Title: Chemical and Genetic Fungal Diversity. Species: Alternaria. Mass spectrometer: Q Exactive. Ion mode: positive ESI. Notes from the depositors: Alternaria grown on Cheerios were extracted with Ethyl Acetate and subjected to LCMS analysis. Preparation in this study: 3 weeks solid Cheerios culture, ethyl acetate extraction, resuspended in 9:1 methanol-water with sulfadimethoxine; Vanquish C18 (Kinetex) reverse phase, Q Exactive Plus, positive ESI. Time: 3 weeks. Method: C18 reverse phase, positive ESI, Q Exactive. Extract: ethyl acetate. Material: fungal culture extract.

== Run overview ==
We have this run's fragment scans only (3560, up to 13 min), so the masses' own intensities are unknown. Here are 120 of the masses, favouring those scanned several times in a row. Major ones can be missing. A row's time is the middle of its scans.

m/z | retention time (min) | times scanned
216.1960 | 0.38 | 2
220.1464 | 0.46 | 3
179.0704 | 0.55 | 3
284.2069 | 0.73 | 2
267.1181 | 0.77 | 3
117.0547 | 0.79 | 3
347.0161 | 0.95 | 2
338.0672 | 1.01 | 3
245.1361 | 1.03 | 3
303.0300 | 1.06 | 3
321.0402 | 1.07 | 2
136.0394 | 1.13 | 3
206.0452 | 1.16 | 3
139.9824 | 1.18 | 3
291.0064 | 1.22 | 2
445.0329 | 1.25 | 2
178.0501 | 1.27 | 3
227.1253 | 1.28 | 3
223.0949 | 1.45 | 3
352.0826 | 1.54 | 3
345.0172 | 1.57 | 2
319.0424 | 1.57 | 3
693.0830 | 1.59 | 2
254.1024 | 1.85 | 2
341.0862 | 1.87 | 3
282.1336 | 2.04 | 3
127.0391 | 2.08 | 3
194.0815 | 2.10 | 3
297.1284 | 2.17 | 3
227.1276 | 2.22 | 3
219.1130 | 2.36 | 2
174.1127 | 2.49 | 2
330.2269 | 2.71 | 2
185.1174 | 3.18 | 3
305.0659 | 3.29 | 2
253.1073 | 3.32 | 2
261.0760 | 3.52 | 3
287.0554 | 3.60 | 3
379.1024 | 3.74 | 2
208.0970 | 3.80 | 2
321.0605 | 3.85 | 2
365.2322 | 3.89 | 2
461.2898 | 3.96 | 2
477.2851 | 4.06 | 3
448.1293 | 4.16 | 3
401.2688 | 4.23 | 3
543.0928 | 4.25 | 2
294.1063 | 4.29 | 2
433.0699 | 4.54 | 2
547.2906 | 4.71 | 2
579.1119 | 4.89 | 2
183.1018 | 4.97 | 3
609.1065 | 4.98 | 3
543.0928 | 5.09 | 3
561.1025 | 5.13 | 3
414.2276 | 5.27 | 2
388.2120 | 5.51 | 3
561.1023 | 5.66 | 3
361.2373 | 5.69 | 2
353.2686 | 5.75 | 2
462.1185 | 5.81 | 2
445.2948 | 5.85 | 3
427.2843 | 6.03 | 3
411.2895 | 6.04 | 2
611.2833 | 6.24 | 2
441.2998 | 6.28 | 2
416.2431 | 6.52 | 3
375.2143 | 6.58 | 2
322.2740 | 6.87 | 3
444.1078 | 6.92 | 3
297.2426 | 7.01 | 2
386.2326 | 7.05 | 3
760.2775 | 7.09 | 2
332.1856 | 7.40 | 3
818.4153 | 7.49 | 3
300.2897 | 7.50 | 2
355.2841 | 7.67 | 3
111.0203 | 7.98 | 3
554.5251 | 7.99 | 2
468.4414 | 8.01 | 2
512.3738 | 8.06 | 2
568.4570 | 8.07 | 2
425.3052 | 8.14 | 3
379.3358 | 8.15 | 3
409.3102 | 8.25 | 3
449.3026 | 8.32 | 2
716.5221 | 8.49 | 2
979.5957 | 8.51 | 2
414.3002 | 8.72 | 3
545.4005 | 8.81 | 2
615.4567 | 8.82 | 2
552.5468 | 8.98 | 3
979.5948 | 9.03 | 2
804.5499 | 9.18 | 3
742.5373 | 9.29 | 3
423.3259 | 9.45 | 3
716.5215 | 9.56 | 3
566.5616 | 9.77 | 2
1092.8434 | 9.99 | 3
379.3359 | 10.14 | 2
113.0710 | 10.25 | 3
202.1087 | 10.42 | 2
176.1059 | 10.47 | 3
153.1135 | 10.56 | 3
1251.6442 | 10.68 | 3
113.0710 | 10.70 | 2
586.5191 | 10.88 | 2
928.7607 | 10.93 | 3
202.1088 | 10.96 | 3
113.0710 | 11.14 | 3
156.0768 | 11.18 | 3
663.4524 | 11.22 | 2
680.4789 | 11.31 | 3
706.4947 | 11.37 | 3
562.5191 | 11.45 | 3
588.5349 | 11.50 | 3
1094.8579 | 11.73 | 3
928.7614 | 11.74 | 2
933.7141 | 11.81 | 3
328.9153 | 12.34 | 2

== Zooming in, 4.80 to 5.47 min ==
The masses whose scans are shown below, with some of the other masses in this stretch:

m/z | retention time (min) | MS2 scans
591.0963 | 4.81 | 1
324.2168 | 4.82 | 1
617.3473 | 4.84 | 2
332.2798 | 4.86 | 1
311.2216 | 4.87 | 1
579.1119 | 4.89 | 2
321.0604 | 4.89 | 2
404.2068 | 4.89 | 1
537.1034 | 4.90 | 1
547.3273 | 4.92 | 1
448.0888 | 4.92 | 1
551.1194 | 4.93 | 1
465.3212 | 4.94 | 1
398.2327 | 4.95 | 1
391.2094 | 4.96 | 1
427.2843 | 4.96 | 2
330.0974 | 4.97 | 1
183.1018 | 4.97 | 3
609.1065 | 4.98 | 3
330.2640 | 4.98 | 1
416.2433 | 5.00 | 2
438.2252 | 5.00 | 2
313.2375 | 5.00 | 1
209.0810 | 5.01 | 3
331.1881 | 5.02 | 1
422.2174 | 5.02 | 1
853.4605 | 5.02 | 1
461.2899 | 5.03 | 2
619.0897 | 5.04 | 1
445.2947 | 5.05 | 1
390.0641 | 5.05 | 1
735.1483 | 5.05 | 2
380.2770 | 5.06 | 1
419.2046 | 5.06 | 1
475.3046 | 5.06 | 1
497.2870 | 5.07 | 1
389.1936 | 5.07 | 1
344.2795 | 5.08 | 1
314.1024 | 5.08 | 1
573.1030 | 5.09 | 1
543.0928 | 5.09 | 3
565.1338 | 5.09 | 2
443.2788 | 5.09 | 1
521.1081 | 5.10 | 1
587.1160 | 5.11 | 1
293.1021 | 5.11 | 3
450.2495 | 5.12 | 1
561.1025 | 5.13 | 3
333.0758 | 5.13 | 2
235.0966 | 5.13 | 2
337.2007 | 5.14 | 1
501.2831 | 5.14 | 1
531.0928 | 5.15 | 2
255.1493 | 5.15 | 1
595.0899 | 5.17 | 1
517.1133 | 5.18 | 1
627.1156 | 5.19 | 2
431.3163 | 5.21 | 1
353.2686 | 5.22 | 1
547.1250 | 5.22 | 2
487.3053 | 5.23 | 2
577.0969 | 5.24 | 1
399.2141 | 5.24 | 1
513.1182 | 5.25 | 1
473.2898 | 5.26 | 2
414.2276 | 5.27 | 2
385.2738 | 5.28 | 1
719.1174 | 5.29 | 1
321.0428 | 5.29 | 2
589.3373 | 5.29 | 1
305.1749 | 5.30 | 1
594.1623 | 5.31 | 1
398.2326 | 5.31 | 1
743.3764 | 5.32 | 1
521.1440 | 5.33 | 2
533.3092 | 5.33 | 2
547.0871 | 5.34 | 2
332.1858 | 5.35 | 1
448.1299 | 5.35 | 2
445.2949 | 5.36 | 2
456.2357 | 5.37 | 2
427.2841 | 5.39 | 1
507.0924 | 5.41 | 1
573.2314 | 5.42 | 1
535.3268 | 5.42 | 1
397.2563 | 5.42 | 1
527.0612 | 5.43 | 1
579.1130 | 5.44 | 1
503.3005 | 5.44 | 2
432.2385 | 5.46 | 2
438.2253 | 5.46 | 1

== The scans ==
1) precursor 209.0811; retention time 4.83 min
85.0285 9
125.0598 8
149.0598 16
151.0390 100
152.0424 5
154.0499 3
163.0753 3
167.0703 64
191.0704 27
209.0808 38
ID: The ion is C11H13O4+.
Peak assignments: 209.0808 precursor; 191.0704 C11H11O3+ (loss of H2O); 167.0703 C9H11O3+ (loss of C2H2O); 151.0390 C8H7O3+ (loss of C3H6O); 149.0598 C9H9O2+ (loss of C2H4O2); 125.0598 C7H9O2+ (loss of C4H4O2); 85.0285 C4H5O2+ (loss of C7H8O2)

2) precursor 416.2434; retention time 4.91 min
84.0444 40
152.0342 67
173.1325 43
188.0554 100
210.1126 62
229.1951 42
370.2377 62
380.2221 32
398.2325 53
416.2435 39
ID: C24H34NO5+; most likely C24H33NO5 as [M+H]+. No structure assigned.
Peak assignments: 416.2435 precursor; 398.2325 C24H32NO4+ (loss of H2O); 380.2221 C24H30NO3+ (loss of 2 H2O); 370.2377 C23H32NO3+ (loss of CH2O2); 229.1951 C17H25+ (loss of C7H9NO5); 210.1126 C11H16NO3+; 188.0554 C7H10NO5+; 173.1325 C13H17+; 152.0342 C7H6NO3+; 84.0444 C4H6NO+

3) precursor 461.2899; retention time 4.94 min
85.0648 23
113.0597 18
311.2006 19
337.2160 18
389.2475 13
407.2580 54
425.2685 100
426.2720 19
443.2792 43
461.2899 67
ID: The ion is C27H41O6+.
Peak assignments: 461.2899 precursor; 443.2792 C27H39O5+ (loss of H2O); 425.2685 C27H37O4+ (loss of 2 H2O); 407.2580 C27H35O3+ (loss of 3 H2O); 389.2475 C27H33O2+; 311.2006 C21H27O2+ (loss of C6H14O4); 113.0597 C6H9O2+; 85.0648 C5H9O+

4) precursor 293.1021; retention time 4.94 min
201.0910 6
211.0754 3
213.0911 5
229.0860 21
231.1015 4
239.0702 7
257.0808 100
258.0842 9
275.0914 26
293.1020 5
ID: Neutral formula C15H16O6 ([M+H]+); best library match Altenuene, SMILES COc1cc(O)c2c(c1)C1=CC(O)C(O)CC1(C)OC2=O.
Peak assignments: 293.1020 precursor; 275.0914 C15H15O5+ (loss of H2O); 257.0808 C15H13O4+ (loss of 2 H2O); 239.0702 C15H11O3+ (loss of 3 H2O); 231.1015 C14H15O3+ (loss of CH2O3); 229.0860 C14H13O3+ (loss of CH2O2 + H2O); 213.0911 C14H13O2+ (loss of CH4O4); 211.0754 C14H11O2+; 201.0910 C13H13O2+ (loss of C2H4O4)

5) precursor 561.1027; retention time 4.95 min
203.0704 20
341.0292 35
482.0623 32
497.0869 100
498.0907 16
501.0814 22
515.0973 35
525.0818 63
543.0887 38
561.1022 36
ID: C29H21O12+; most likely C29H20O12 as [M+H]+. No structure assigned.
Peak assignments: 561.1022 precursor; 525.0818 C29H17O10+ (loss of 2 H2O); 515.0973 C28H19O10+ (loss of CH2O2); 501.0814 C27H17O10+ (loss of C2H4O2); 497.0869 C28H17O9+ (loss of CH2O2 + H2O); 482.0623 C27H14O9+•; 341.0292 C17H9O8+; 203.0704 C12H11O3+

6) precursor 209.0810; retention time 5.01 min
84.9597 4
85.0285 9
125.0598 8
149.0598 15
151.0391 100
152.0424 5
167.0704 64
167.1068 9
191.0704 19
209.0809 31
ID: The ion is C11H13O4+.
Peak assignments: 209.0809 precursor; 191.0704 C11H11O3+ (loss of H2O); 167.0704 C9H11O3+ (loss of C2H2O); 151.0391 C8H7O3+ (loss of C3H6O); 149.0598 C9H9O2+ (loss of C2H4O2); 125.0598 C7H9O2+ (loss of C4H4O2); 85.0285 C4H5O2+ (loss of C7H8O2)

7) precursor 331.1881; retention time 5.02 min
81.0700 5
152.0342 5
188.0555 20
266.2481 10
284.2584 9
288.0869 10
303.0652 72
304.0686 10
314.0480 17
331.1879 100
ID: Fragments with one fitting formula: 81.0700 C6H9+. No confident formula. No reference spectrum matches.

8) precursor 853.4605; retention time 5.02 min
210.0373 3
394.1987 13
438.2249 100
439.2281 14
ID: Appears at about the same time as scan 2, and together they fit one molecule, C24H33NO5, as [M+H]+ there and [2M+Na]+ here. So this ion is probably C48H66N2NaO10+.
Peak assignments: 438.2249 C24H33NNaO5+; 394.1987 C22H29NNaO4+

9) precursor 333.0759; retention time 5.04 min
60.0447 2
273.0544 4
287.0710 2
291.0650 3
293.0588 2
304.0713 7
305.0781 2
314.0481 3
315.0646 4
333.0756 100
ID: Ion formula probably C20H13O5+. A better scan would help confirm this.

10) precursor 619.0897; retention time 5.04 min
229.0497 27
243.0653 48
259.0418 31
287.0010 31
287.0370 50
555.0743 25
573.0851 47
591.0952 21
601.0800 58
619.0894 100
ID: Neutral losses: H2O to 601.0800, CO to 591.0952, CH2O2 to 573.0851, CH2O2 + H2O to 555.0743. Formula candidates: C25H24NaO17+ 0.38. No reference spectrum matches.

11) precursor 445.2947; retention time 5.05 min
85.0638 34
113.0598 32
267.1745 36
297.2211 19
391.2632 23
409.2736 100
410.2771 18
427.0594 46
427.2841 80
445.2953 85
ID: C27H41O5+; most likely C27H40O5 as [M+H]+. No structure assigned.
Peak assignments: 445.2953 precursor; 427.2841 C27H39O4+ (loss of H2O); 409.2736 C27H37O3+ (loss of 2 H2O); 391.2632 C27H35O2+ (loss of 3 H2O); 297.2211 C21H29O+ (loss of C6H12O4); 267.1745 C19H23O+ (loss of C8H18O4); 113.0598 C6H9O2+

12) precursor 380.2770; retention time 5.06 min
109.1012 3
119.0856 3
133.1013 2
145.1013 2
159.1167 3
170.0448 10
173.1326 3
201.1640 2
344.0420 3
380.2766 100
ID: Fragments with one fitting formula: 173.1326 C13H17+, 170.0448 C7H8NO4+, 159.1167 C12H15+, 145.1013 C11H13+, 133.1013 C10H13+, 119.0856 C9H11+, 109.1012 C8H13+. No confident formula. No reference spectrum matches.

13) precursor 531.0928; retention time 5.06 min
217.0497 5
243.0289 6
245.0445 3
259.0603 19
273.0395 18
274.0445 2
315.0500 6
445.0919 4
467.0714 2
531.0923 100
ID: C28H19O11+; most likely C28H18O11 as [M+H]+. No structure assigned.
Peak assignments: 531.0923 precursor; 445.0919 C25H17O8+ (loss of C3H2O3); 315.0500 C16H11O7+; 273.0395 C14H9O6+; 259.0603 C14H11O5+; 245.0445 C13H9O5+; 243.0289 C13H7O5+; 217.0497 C12H9O4+
Structure candidates for C28H18O11 [M+H]+, most likely first: 0.16 dialtenuisol, COc1cc(O)c2c(=O)oc3c(-c4c(O)cc5c(c4O)c(=O)oc4cc(O)cc(C)c45)c(O)c(O)cc3c2c1; 0.84 something else

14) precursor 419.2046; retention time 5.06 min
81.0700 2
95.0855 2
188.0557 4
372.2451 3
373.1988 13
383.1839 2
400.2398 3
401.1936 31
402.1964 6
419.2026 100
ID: C21H32NaO7+; most likely C21H32O7 as [M+Na]+. No structure assigned. A better scan would help confirm this.
Peak assignments: 419.2026 precursor; 401.1936 C21H30NaO6+ (loss of H2O); 373.1988 C20H30NaO5+ (loss of CH2O2); 95.0855 C7H11+; 81.0700 C6H9+

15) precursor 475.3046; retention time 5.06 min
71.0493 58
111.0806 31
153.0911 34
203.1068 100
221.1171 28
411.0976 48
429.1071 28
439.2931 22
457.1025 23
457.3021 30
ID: Ion formula probably C28H43O6+.
Peak assignments: 221.1171 C13H17O3+; 203.1068 C13H15O2+; 153.0911 C9H13O2+; 111.0806 C7H11O+; 71.0493 C4H7O+

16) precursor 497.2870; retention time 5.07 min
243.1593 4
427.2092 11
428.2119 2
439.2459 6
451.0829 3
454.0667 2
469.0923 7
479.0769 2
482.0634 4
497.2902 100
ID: Ion formula probably C28H42NaO6+. A better scan would help confirm this.

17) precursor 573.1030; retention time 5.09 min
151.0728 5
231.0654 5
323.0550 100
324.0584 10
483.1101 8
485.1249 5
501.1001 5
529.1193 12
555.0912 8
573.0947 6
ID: C30H21O12+; most likely C30H20O12 as [M+H]+. No structure assigned.
Peak assignments: 555.0912 C30H19O11+ (loss of H2O); 485.1249 C28H21O8+ (loss of C2O4); 323.0550 C18H11O6+; 231.0654 C13H11O4+

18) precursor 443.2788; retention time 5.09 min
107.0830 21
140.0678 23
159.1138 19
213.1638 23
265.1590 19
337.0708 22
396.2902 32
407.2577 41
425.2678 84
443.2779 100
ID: The ion is C27H39O5+. A better scan would help confirm this. Much of the strong signal is not assigned to this ion.

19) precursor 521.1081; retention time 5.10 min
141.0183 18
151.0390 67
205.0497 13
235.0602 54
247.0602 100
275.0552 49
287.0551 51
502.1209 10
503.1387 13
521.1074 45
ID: Formula candidates: C27H21O11+ 0.72. Assuming C27H21O11+: fragment formulas: 287.0551 C15H11O6+, 275.0552 C14H11O6+, 247.0602 C13H11O5+, 235.0602 C12H11O5+, 205.0497 C11H9O4+, 151.0390 C8H7O3+, 141.0183 C6H5O4+. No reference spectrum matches.

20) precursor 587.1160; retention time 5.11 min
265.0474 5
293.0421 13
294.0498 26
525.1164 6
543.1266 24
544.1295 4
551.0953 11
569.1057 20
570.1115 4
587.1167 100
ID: C29H24NaO12+; most likely C29H24O12 as [M+Na]+. No structure assigned.
Peak assignments: 587.1167 precursor; 569.1057 C29H22NaO11+ (loss of H2O); 543.1266 C28H24NaO10+ (loss of CO2); 525.1164 C28H22NaO9+ (loss of CH2O3); 294.0498 C15H11NaO5+•; 293.0421 C15H10NaO5+; 265.0474 C14H10NaO4+

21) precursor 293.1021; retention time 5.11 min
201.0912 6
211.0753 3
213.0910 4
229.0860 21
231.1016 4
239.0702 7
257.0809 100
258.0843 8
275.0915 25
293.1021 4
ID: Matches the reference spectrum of Altenuene. Formula C15H16O6, ion [M+H]+, structure COc1cc(O)c2c(c1)C1=CC(O)C(O)CC1(C)OC2=O. Compound class: Organoheterocyclic compounds / Benzopyrans.
Peak assignments: 293.1021 precursor; 275.0915 C15H15O5+ (loss of H2O); 257.0809 C15H13O4+ (loss of 2 H2O); 239.0702 C15H11O3+ (loss of 3 H2O); 231.1016 C14H15O3+ (loss of CH2O3); 229.0860 C14H13O3+ (loss of CH2O2 + H2O); 213.0910 C14H13O2+ (loss of CH4O4); 211.0753 C14H11O2+; 201.0912 C13H13O2+ (loss of C2H4O4)

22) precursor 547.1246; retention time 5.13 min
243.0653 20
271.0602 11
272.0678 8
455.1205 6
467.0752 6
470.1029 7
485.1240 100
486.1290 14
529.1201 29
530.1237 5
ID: C29H23O11+; most likely C29H22O11 as [M+H]+. No structure assigned.
Peak assignments: 485.1240 C28H21O8+ (loss of CH2O3); 467.0752 C27H15O8+; 271.0602 C15H11O5+; 243.0653 C14H11O4+

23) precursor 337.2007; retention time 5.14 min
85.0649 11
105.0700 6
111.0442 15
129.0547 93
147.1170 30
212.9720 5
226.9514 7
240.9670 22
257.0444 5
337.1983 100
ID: Formula candidates: C19H29O5+ 0.89. If right, neutral C19H28O5, [M+H]+. Assuming C19H29O5+: assigned product ions: 147.1170 C11H15+, 129.0547 C6H9O3+, 111.0442 C6H7O2+, 105.0700 C8H9+, 85.0649 C5H9O+. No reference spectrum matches.

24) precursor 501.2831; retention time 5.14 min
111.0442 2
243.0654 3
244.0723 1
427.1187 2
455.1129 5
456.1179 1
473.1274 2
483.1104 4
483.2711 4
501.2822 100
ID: The ion is C27H42NaO7+. A better scan would help confirm this.

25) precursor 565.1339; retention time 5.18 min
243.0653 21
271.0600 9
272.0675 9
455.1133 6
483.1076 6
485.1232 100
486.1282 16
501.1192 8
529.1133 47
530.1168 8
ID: Comes out with scan 20, and together they fit one molecule, C29H24O12, as [M+Na]+ there and [M+H]+ here. So this ion is probably C29H25O12+.
Peak assignments: 529.1133 C29H21O10+ (loss of 2 H2O); 501.1192 C28H21O9+ (loss of CH2O2 + H2O); 485.1232 C28H21O8+ (loss of CH4O4); 483.1076 C28H19O8+; 455.1133 C27H19O7+ (loss of C2H6O5); 271.0600 C15H11O5+; 243.0653 C14H11O4+
Structure candidates for C29H24O12 [M+H]+, most likely first: 0.13 COc1cc(O)c(C(=O)O)c(-c2c(C)cc(O)c(O)c2-c2c(O)c(O)cc(C)c2-c2cc(O)cc(O)c2C(=O)O)c1 (in silico); 0.87 something else

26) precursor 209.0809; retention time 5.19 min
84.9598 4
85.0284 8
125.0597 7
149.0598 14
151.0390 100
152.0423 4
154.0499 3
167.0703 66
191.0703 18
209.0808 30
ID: The ion is C11H13O4+.
Peak assignments: 209.0808 precursor; 191.0703 C11H11O3+ (loss of H2O); 167.0703 C9H11O3+ (loss of C2H2O); 151.0390 C8H7O3+ (loss of C3H6O); 149.0598 C9H9O2+ (loss of C2H4O2); 125.0597 C7H9O2+ (loss of C4H4O2); 85.0284 C4H5O2+ (loss of C7H8O2)

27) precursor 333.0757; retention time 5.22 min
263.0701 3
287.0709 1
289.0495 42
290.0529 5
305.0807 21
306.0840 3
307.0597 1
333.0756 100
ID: The ion is C20H13O5+.
Peak assignments: 333.0756 precursor; 305.0807 C19H13O4+ (loss of CO); 263.0701 C17H11O3+ (loss of C3H2O2)

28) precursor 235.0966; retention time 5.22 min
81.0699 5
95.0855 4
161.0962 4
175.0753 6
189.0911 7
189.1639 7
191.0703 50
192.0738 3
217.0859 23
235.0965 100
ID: C13H15O4+; most likely C13H14O4 as [M+H]+. No structure assigned.
Peak assignments: 235.0965 precursor; 217.0859 C13H13O3+ (loss of H2O); 191.0703 C11H11O3+ (loss of C2H4O); 189.0911 C12H13O2+ (loss of CH2O2); 175.0753 C11H11O2+ (loss of C2H4O2); 161.0962 C11H13O+ (loss of C2H2O3); 95.0855 C7H11+ (loss of C6H4O4); 81.0699 C6H9+ (loss of C7H6O4)

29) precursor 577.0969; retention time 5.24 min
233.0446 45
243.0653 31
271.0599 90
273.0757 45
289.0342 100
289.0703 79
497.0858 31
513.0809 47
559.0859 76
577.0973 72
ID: C29H21O13+; most likely C29H20O13 as [M+H]+. No structure assigned.
Peak assignments: 577.0973 precursor; 559.0859 C29H19O12+ (loss of H2O); 513.0809 C28H17O10+ (loss of CH2O2 + H2O); 497.0858 C28H17O9+ (loss of CH4O4); 289.0703 C15H13O6+; 289.0342 C14H9O7+; 273.0757 C15H13O5+; 271.0599 C15H11O5+; 243.0653 C14H11O4+; 233.0446 C12H9O5+

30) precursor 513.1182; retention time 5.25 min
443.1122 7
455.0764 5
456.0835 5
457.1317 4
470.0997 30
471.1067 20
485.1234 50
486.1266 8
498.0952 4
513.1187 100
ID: Ion formula probably C29H21O9+.
Peak assignments: 513.1187 precursor; 485.1234 C28H21O8+ (loss of CO); 471.1067 C27H19O8+ (loss of C2H2O); 470.0997 C27H18O8+•; 456.0835 C26H16O8+•; 455.0764 C26H15O8+ (loss of C3H6O); 443.1122 C26H19O7+ (loss of C3H2O2)

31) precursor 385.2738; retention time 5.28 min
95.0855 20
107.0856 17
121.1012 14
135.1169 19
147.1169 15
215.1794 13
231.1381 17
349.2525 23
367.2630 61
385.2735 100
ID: The ion is C25H37O3+.
Peak assignments: 385.2735 precursor; 367.2630 C25H35O2+ (loss of H2O); 349.2525 C25H33O+ (loss of 2 H2O); 231.1381 C15H19O2+ (loss of C10H18O); 215.1794 C16H23+ (loss of C9H14O3); 147.1169 C11H15+; 135.1169 C10H15+; 121.1012 C9H13+; 107.0856 C8H11+; 95.0855 C7H11+

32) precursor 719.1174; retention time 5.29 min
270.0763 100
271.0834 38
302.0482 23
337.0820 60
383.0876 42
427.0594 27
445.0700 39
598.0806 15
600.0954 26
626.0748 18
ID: Formula candidates: C23H32N2O22P+ 0.08. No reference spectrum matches.

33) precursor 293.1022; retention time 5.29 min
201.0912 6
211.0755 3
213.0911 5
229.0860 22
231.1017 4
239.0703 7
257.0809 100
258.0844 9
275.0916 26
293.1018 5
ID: Level 2: Altenuene | C15H16O6 | [M+H]+ | COc1cc(O)c2c(c1)C1=CC(O)C(O)CC1(C)OC2=O. Class: Organoheterocyclic compounds / Benzopyrans.
Peak assignments: 293.1018 precursor; 275.0916 C15H15O5+ (loss of H2O); 257.0809 C15H13O4+ (loss of 2 H2O); 239.0703 C15H11O3+ (loss of 3 H2O); 231.1017 C14H15O3+ (loss of CH2O3); 229.0860 C14H13O3+ (loss of CH2O2 + H2O); 213.0911 C14H13O2+ (loss of CH4O4); 211.0755 C14H11O2+; 201.0912 C13H13O2+ (loss of C2H4O4)

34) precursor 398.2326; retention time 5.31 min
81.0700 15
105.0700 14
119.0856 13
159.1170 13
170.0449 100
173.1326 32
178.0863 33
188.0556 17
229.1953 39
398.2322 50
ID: The ion is C24H32NO4+.
Peak assignments: 398.2322 precursor; 229.1953 C17H25+ (loss of C7H7NO4); 178.0863 C10H12NO2+; 173.1326 C13H17+; 170.0449 C7H8NO4+; 159.1170 C12H15+; 119.0856 C9H11+; 105.0700 C8H9+; 81.0700 C6H9+

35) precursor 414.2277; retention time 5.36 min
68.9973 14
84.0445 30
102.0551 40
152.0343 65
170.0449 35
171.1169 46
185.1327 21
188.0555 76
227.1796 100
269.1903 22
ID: The ion is C24H32NO5+.
Peak assignments: 269.1903 C19H25O+ (loss of C5H7NO4); 227.1796 C17H23+ (loss of C7H9NO5); 188.0555 C7H10NO5+; 185.1327 C14H17+; 171.1169 C13H15+; 170.0449 C7H8NO4+; 152.0343 C7H6NO3+; 102.0551 C4H8NO2+; 84.0445 C4H6NO+; 68.9973 C3HO2+

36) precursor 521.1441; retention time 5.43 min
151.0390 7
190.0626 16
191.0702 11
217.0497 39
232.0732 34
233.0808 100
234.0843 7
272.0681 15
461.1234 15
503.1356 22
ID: The ion is C28H25O10+.
Peak assignments: 503.1356 C28H23O9+ (loss of H2O); 461.1234 C26H21O8+ (loss of C2H4O2); 272.0681 C15H12O5+•; 233.0808 C13H13O4+; 232.0732 C13H12O4+•; 217.0497 C12H9O4+; 191.0702 C11H11O3+; 190.0626 C11H10O3+•; 151.0390 C8H7O3+

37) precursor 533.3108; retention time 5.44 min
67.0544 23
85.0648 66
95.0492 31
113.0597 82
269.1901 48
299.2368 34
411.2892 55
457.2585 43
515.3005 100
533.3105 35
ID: The ion is C30H45O8+.
Peak assignments: 533.3105 precursor; 515.3005 C30H43O7+ (loss of H2O); 457.2585 C27H37O6+ (loss of C3H8O2); 411.2892 C27H39O3+ (loss of C3H6O5); 299.2368 C21H31O+; 269.1901 C19H25O+; 113.0597 C6H9O2+; 95.0492 C6H7O+; 85.0648 C5H9O+; 67.0544 C5H7+

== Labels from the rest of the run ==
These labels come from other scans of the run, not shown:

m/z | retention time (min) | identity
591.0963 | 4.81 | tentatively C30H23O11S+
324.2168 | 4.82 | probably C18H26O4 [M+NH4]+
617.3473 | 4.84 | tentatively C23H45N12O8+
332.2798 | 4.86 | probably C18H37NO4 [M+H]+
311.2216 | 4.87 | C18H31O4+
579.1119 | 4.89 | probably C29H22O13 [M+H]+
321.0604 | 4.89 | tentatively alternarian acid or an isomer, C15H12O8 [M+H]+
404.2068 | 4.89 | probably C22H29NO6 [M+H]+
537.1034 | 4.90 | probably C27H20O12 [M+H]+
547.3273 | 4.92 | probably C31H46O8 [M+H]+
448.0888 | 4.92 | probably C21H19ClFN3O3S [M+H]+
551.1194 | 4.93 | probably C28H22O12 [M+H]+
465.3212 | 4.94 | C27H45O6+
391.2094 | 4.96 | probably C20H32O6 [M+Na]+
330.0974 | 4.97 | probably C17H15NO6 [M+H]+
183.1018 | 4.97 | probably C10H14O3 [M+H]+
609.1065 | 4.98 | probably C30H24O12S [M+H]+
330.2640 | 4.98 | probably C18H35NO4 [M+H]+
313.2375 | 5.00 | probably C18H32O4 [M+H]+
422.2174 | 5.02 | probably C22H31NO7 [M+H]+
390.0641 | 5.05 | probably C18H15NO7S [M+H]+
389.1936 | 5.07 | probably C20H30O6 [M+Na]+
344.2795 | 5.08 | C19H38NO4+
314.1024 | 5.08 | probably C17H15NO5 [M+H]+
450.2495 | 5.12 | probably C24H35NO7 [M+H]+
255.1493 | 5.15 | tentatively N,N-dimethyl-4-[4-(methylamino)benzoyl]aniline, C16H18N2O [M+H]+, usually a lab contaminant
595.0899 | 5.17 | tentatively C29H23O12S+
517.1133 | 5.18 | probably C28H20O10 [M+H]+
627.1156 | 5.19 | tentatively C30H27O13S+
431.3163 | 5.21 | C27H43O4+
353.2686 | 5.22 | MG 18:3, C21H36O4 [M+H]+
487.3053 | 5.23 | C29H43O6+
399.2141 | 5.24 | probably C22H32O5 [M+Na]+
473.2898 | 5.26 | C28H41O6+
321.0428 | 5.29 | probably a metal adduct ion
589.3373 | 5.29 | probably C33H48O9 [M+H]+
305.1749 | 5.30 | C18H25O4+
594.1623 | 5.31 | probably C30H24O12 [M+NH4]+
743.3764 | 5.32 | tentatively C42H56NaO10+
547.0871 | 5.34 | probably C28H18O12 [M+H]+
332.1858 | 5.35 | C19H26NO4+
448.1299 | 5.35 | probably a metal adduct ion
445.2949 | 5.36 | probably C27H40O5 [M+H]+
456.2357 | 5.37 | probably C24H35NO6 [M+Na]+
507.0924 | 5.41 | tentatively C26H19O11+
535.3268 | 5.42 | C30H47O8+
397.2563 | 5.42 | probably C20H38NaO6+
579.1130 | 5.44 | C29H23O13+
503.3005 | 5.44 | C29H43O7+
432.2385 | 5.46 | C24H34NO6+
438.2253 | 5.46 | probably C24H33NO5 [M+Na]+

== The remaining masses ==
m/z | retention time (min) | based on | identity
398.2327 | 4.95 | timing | probably [M+H-H2O]+ of the molecule that gives 416.2433 (C24H33NO5)
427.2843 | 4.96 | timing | probably [M+H-H2O]+ of the molecule that gives 445.2947 (C27H40O5)
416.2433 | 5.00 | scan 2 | probably C24H33NO5 [M+H]+
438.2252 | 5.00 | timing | probably [M+Na]+ of the molecule that gives 416.2433 (C24H33NO5)
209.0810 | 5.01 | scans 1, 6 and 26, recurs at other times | C11H13O4+ (perhaps background, or a peak's tail)
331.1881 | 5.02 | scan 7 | unassigned
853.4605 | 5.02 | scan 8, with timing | probably [2M+Na]+ of the molecule that gives 416.2433 (C24H33NO5)
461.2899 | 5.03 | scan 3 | C27H41O6+
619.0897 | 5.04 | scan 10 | unassigned
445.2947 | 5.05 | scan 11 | probably C27H40O5 [M+H]+
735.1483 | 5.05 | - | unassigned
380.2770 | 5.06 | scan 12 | unassigned
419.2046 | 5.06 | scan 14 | probably C21H32O7 [M+Na]+
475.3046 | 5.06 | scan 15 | tentatively C28H43O6+
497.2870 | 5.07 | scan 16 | tentatively C28H42NaO6+
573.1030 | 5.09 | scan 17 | probably C30H20O12 [M+H]+
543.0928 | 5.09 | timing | probably [M+H-H2O]+ of the molecule that gives 561.1025 (C29H20O12)
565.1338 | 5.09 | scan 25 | probably C29H24O12 [M+H]+
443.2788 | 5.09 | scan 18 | probably C27H39O5+ (the spectrum may be mixed)
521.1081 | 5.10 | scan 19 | unassigned
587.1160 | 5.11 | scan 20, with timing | probably [M+Na]+ of the molecule that gives 565.1338 (C29H24O12)
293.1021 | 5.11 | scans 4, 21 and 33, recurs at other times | putatively Altenuene, C15H16O6 [M+H]+ (perhaps background, or a peak's tail)
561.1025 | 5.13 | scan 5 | probably C29H20O12 [M+H]+
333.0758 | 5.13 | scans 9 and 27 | tentatively C20H13O5+
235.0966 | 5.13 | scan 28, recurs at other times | probably C13H14O4 [M+H]+ (perhaps background, or a peak's tail)
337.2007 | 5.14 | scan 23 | unassigned
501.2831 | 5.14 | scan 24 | probably C27H42NaO7+
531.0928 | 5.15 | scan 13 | probably C28H18O11 [M+H]+
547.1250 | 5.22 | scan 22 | probably C29H22O11 [M+H]+
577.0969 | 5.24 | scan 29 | probably C29H20O13 [M+H]+
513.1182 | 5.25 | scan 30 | tentatively C29H21O9+
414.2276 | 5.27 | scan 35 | C24H32NO5+
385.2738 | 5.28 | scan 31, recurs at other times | C25H37O3+ (perhaps background, or a peak's tail)
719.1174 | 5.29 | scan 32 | unassigned
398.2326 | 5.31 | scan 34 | C24H32NO4+
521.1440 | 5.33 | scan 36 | C28H25O10+
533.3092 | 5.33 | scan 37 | C30H45O8+
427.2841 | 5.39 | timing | probably [M+H-H2O]+ of the molecule that gives 445.2949 (C27H40O5)
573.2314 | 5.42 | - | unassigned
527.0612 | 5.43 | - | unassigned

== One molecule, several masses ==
- At 5.00 min, 4 masses probably come from one molecule, C24H33NO5: 416.2433 [M+H]+, 438.2252 [M+Na]+, 398.2327 [M+H-H2O]+ and 853.4605 [2M+Na]+.
- At 5.05 min, 2 masses probably come from one molecule, C27H40O5: 445.2947 [M+H]+ and 427.2843 [M+H-H2O]+.
- At 5.09 min, 2 masses probably come from one molecule, C29H24O12: 565.1338 [M+H]+ and 587.1160 [M+Na]+.
- At 5.13 min, 2 masses probably come from one molecule, C29H20O12: 561.1025 [M+H]+ and 543.0928 [M+H-H2O]+.
- At 5.36 min, 2 masses probably come from one molecule, C27H40O5: 445.2949 [M+H]+ and 427.2841 [M+H-H2O]+.